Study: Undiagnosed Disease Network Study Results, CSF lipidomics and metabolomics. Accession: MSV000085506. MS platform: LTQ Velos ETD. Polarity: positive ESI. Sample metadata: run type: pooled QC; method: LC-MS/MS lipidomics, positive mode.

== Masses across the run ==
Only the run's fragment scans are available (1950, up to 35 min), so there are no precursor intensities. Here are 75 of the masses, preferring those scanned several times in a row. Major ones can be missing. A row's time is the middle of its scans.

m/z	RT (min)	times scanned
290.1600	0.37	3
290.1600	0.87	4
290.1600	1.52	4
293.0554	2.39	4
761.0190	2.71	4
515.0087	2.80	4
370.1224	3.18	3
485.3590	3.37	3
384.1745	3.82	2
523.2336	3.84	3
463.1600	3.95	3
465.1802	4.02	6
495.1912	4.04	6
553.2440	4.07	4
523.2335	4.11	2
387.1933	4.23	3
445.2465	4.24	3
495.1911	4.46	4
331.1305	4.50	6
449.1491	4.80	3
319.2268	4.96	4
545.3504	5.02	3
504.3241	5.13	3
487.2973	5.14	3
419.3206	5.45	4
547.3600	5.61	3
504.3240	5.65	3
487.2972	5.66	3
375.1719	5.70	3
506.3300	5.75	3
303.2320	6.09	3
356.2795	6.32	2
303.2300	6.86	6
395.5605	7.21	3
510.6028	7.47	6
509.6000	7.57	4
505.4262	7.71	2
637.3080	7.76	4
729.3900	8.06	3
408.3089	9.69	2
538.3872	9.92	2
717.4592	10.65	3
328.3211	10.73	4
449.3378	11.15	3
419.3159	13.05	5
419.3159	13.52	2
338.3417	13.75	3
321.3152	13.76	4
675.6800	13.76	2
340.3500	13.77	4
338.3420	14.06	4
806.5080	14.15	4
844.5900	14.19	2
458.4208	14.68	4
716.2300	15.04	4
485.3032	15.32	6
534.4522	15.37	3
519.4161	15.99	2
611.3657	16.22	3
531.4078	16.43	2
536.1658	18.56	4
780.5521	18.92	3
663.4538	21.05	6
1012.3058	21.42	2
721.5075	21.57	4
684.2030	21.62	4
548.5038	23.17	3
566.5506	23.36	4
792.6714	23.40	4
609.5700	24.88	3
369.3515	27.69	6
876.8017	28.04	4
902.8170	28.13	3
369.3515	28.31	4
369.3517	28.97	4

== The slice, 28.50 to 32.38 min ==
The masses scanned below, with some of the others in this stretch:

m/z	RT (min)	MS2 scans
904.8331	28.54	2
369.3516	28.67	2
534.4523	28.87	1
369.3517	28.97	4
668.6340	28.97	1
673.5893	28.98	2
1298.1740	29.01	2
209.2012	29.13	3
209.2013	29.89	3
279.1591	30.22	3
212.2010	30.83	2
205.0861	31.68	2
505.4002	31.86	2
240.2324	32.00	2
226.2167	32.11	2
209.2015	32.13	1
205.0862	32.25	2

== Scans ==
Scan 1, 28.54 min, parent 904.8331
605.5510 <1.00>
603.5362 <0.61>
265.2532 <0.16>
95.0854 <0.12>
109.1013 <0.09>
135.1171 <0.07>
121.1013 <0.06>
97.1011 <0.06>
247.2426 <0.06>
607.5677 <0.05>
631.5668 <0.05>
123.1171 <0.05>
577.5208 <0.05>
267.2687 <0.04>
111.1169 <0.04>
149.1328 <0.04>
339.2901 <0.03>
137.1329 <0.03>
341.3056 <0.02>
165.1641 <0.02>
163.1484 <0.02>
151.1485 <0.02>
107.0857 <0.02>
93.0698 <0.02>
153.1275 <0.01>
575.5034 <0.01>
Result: Lipid: TG 54:2 (C57H106O6, [M+NH4]+).
Peaks:
  631.5668 = C41H75O4+
  607.5677 = C39H75O4+
  605.5510 = C39H73O4+
  603.5362 = C39H71O4+
  577.5208 = C37H69O4+
  267.2687 = C18H35O+
  265.2532 = C18H33O+
  247.2426 = C18H31+
  149.1328 = C11H17+
  135.1171 = C10H15+
  123.1171 = C9H15+
  121.1013 = C9H13+
  111.1169 = C8H15+
  109.1013 = C8H13+
  97.1011 = C7H13+
  95.0854 = C7H11+

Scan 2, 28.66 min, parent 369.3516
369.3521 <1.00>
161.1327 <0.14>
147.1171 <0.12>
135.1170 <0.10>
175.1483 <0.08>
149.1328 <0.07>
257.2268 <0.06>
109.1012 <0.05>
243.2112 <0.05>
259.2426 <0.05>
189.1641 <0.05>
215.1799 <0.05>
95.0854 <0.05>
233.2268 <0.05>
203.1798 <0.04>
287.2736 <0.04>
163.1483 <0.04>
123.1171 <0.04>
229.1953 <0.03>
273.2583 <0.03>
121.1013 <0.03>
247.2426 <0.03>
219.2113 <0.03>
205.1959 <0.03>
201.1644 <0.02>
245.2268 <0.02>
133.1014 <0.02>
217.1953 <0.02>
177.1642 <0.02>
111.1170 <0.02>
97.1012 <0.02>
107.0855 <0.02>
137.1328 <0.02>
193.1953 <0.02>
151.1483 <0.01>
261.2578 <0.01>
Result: Composition C27H45+; not identified further. (p = 1.00). Likely class: Steroids and steroid derivatives.
Peaks:
  369.3521 = C27H45+ precursor
  287.2736 = C21H35+ loss of C6H10
  273.2583 = C20H33+ loss of C7H12
  261.2578 = C19H33+
  259.2426 = C19H31+
  257.2268 = C19H29+
  247.2426 = C18H31+
  245.2268 = C18H29+
  243.2112 = C18H27+
  233.2268 = C17H29+
  229.1953 = C17H25+
  219.2113 = C16H27+
  217.1953 = C16H25+
  215.1799 = C16H23+
  205.1959 = C15H25+
  203.1798 = C15H23+
  201.1644 = C15H21+
  193.1953 = C14H25+
  189.1641 = C14H21+
  177.1642 = C13H21+
  175.1483 = C13H19+
  163.1483 = C12H19+
  161.1327 = C12H17+
  151.1483 = C11H19+
  149.1328 = C11H17+
  147.1171 = C11H15+
  137.1328 = C10H17+
  135.1170 = C10H15+
  133.1014 = C10H13+
  123.1171 = C9H15+
  121.1013 = C9H13+
  111.1170 = C8H15+
  109.1012 = C8H13+
  107.0855 = C8H11+
  97.1012 = C7H13+
  95.0854 = C7H11+

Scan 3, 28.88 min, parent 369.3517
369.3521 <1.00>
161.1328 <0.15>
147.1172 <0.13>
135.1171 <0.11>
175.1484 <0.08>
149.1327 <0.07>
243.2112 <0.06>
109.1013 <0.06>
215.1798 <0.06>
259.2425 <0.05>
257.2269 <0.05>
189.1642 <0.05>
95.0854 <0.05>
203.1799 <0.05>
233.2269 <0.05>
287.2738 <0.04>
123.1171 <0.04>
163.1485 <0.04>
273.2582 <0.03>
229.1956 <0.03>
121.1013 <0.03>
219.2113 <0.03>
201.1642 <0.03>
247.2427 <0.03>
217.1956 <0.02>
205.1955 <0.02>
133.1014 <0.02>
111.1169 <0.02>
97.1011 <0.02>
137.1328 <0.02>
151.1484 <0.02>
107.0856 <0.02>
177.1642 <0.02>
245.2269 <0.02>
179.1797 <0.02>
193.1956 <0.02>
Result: Composition C27H45+; not identified further. (p = 1.00). Likely class: Steroids and steroid derivatives.
Peaks:
  369.3521 = C27H45+ precursor
  287.2738 = C21H35+ loss of C6H10
  273.2582 = C20H33+ loss of C7H12
  259.2425 = C19H31+
  257.2269 = C19H29+
  247.2427 = C18H31+
  245.2269 = C18H29+
  243.2112 = C18H27+
  233.2269 = C17H29+
  229.1956 = C17H25+
  219.2113 = C16H27+
  217.1956 = C16H25+
  215.1798 = C16H23+
  205.1955 = C15H25+
  203.1799 = C15H23+
  201.1642 = C15H21+
  193.1956 = C14H25+
  189.1642 = C14H21+
  179.1797 = C13H23+
  177.1642 = C13H21+
  175.1484 = C13H19+
  163.1485 = C12H19+
  161.1328 = C12H17+
  151.1484 = C11H19+
  149.1327 = C11H17+
  147.1172 = C11H15+
  137.1328 = C10H17+
  135.1171 = C10H15+
  133.1014 = C10H13+
  123.1171 = C9H15+
  121.1013 = C9H13+
  111.1169 = C8H15+
  109.1013 = C8H13+
  107.0856 = C8H11+
  97.1011 = C7H13+
  95.0854 = C7H11+

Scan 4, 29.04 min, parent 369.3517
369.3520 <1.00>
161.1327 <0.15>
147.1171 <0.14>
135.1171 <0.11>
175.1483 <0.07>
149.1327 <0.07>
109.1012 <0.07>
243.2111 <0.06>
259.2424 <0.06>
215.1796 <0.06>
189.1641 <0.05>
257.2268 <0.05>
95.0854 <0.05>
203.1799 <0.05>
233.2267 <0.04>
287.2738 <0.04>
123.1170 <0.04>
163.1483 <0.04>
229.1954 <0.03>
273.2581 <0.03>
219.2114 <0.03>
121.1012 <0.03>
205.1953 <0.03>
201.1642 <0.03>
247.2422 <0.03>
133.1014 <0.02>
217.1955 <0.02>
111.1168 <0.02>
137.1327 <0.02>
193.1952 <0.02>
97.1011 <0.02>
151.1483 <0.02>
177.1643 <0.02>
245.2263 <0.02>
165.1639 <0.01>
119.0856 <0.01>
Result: Composition C27H45+; not identified further. (p = 1.00). Likely class: Steroids and steroid derivatives.
Peaks:
  369.3520 = C27H45+ precursor
  287.2738 = C21H35+ loss of C6H10
  273.2581 = C20H33+ loss of C7H12
  259.2424 = C19H31+
  257.2268 = C19H29+
  247.2422 = C18H31+
  245.2263 = C18H29+
  243.2111 = C18H27+
  233.2267 = C17H29+
  229.1954 = C17H25+
  219.2114 = C16H27+
  217.1955 = C16H25+
  215.1796 = C16H23+
  205.1953 = C15H25+
  203.1799 = C15H23+
  201.1642 = C15H21+
  193.1952 = C14H25+
  189.1641 = C14H21+
  177.1643 = C13H21+
  175.1483 = C13H19+
  165.1639 = C12H21+
  163.1483 = C12H19+
  161.1327 = C12H17+
  151.1483 = C11H19+
  149.1327 = C11H17+
  147.1171 = C11H15+
  137.1327 = C10H17+
  135.1171 = C10H15+
  133.1014 = C10H13+
  123.1170 = C9H15+
  121.1012 = C9H13+
  119.0856 = C9H11+
  111.1168 = C8H15+
  109.1012 = C8H13+
  97.1011 = C7H13+
  95.0854 = C7H11+

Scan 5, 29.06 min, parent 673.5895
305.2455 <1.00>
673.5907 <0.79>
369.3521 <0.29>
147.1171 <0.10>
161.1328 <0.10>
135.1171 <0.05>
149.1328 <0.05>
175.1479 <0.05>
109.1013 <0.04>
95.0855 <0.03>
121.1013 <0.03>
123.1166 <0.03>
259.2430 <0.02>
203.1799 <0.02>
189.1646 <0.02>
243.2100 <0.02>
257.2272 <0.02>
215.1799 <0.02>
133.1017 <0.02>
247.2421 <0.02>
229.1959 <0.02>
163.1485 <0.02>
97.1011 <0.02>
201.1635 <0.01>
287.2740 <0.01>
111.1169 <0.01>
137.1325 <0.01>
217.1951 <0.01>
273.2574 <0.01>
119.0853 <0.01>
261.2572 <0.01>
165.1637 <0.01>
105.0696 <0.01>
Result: Ion C45H78NaO2+, likely [M+Na]+ of C45H78O2; structure open. (p = 0.97). Likely class: Steroids and steroid derivatives.
Peaks:
  673.5907 = C45H78NaO2+ precursor
  369.3521 = C27H45+
  305.2455 = C18H34NaO2+
  175.1479 = C13H19+
  161.1328 = C12H17+
  149.1328 = C11H17+
  147.1171 = C11H15+
  135.1171 = C10H15+

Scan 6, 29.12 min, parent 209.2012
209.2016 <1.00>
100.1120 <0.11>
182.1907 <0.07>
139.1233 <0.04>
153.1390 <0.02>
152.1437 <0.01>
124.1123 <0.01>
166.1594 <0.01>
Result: Ion C13H25N2+, likely [M+H]+ of C13H24N2; structure open. (p = 0.82).
Peaks:
  209.2016 = C13H25N2+ precursor
  182.1907 = C12H24N+ loss of HCN
  166.1594 = C11H20N+ loss of C2H5N
  153.1390 = C9H17N2+ loss of C4H8
  152.1437 = C10H18N+ loss of C3H7N
  139.1233 = C8H15N2+ loss of C5H10
  124.1123 = C8H14N+ loss of C5H11N
  100.1120 = C6H14N+

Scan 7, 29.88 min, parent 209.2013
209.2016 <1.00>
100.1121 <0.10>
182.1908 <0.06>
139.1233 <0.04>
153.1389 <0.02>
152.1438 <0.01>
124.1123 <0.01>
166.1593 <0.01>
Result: Ion C13H25N2+, likely [M+H]+ of C13H24N2; structure open. (p = 0.82).
Peaks:
  209.2016 = C13H25N2+ precursor
  182.1908 = C12H24N+ loss of HCN
  166.1593 = C11H20N+ loss of C2H5N
  153.1389 = C9H17N2+ loss of C4H8
  152.1438 = C10H18N+ loss of C3H7N
  139.1233 = C8H15N2+ loss of C5H10
  124.1123 = C8H14N+ loss of C5H11N
  100.1121 = C6H14N+

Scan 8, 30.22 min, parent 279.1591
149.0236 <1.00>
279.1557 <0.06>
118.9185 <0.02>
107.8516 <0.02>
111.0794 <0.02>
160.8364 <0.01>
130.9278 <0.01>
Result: Ion C16H23O4+, likely [M+H]+ of C16H22O4; structure open. (p = 0.96). Likely class: Benzene and substituted derivatives.
Candidates for C16H22O4 [M+H]+, with the chance of each:
  Dibutyl phthalate, CCCCOC(=O)c1ccccc1C(=O)OCCCC, p=0.35
  Diisobutyl phthalate, CC(C)COC(=O)c1ccccc1C(=O)OCC(C)C, p=0.07
  Octyl hydrogen phthalate, CCCCCCCCOC(=O)c1ccccc1C(=O)O, p=0.07
  something else, p=0.51
Peaks:
  149.0236 = C8H5O3+

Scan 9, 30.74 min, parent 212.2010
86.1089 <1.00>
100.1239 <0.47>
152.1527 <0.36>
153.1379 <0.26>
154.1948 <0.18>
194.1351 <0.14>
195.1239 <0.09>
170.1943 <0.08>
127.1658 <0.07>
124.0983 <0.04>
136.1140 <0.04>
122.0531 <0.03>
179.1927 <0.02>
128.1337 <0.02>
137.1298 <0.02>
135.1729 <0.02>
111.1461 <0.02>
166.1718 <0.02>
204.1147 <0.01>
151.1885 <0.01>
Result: Composition C13H26NO+; not identified further. (p = 0.94)

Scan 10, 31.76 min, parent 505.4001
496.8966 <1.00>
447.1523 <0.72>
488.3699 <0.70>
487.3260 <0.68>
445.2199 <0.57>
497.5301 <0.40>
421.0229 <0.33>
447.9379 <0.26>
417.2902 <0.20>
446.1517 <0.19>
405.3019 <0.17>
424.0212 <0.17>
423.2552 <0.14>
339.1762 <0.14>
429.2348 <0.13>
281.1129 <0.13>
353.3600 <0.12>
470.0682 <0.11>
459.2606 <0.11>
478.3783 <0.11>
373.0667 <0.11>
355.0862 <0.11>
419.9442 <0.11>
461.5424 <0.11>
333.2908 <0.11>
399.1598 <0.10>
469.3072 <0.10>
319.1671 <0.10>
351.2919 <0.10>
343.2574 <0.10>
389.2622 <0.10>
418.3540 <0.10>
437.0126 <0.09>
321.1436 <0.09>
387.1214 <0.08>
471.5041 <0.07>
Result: Best ion formula, uncertain: C30H53N2O4+. This scan alone may not settle the call. Some main peaks are unassigned, so the spectrum may be mixed.

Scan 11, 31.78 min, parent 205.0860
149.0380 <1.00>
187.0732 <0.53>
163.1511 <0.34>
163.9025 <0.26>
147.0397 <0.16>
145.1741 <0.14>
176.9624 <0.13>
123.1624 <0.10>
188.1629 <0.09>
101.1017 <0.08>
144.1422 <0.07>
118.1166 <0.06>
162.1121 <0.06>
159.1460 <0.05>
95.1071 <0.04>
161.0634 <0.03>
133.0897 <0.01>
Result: Best ion formula, uncertain: C12H13O3+.

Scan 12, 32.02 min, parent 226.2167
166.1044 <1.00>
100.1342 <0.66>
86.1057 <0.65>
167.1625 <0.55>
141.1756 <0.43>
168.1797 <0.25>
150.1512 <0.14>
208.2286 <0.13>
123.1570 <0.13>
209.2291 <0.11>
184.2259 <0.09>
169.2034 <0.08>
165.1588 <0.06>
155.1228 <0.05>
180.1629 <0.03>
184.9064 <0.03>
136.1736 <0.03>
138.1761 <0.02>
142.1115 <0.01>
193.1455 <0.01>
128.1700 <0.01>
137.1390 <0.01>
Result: Best ion formula, uncertain: C14H28NO+. This scan alone may not settle the call. Some main peaks are unassigned, so the spectrum may be mixed.

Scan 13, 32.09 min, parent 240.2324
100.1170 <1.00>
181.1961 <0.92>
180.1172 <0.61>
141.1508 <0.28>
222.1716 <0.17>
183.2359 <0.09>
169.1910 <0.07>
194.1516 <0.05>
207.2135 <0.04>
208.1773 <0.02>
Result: Best ion formula, uncertain: C15H30NO+.

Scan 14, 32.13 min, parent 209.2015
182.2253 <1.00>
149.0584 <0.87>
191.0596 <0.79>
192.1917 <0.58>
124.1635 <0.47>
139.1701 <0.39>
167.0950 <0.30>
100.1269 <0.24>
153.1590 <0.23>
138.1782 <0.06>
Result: Best ion formula, uncertain: C13H25N2+. This scan alone may not settle the call.

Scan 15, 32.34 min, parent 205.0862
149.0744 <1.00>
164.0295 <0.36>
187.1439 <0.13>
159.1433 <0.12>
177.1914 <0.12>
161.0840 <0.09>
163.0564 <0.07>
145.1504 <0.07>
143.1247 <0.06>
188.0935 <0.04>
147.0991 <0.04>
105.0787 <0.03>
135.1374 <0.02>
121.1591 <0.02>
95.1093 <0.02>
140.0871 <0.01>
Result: Best ion formula, uncertain: C12H13O3+. This scan alone may not settle the call. Some main peaks are unassigned, so the spectrum may be mixed.

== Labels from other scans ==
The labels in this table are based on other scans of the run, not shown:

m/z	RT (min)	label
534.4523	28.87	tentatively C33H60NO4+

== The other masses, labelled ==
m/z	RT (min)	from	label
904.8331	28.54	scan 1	TG 54:2, C57H106O6 [M+NH4]+
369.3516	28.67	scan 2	C27H45+
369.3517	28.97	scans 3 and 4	C27H45+
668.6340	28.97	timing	probably [M+NH4]+ of the molecule that gives 673.5893 (C45H78O2)
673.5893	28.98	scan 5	probably C45H78O2 [M+Na]+
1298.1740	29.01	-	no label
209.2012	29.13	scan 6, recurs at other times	probably C13H24N2 [M+H]+ (perhaps background, or a peak's tail)
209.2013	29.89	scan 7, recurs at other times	probably C13H24N2 [M+H]+ (perhaps background, or a peak's tail)
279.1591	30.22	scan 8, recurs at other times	probably C16H22O4 [M+H]+ (perhaps background, or a peak's tail)
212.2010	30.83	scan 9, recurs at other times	C13H26NO+ (perhaps background, or a peak's tail)
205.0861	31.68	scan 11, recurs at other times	tentatively C12H13O3+ (perhaps background, or a peak's tail)
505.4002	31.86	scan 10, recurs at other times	tentatively C30H53N2O4+ (the spectrum may be mixed) (perhaps background, or a peak's tail)
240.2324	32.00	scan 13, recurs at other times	tentatively C15H30NO+ (perhaps background, or a peak's tail)
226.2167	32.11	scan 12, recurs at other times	tentatively C14H28NO+ (the spectrum may be mixed) (perhaps background, or a peak's tail)
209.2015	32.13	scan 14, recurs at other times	tentatively C13H25N2+ (perhaps background, or a peak's tail)
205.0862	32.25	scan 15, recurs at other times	tentatively C12H13O3+ (the spectrum may be mixed) (perhaps background, or a peak's tail)

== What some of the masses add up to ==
- At 28.98 min, 2 masses probably come from one molecule, C45H78O2: 673.5893 [M+Na]+ and 668.6340 [M+NH4]+.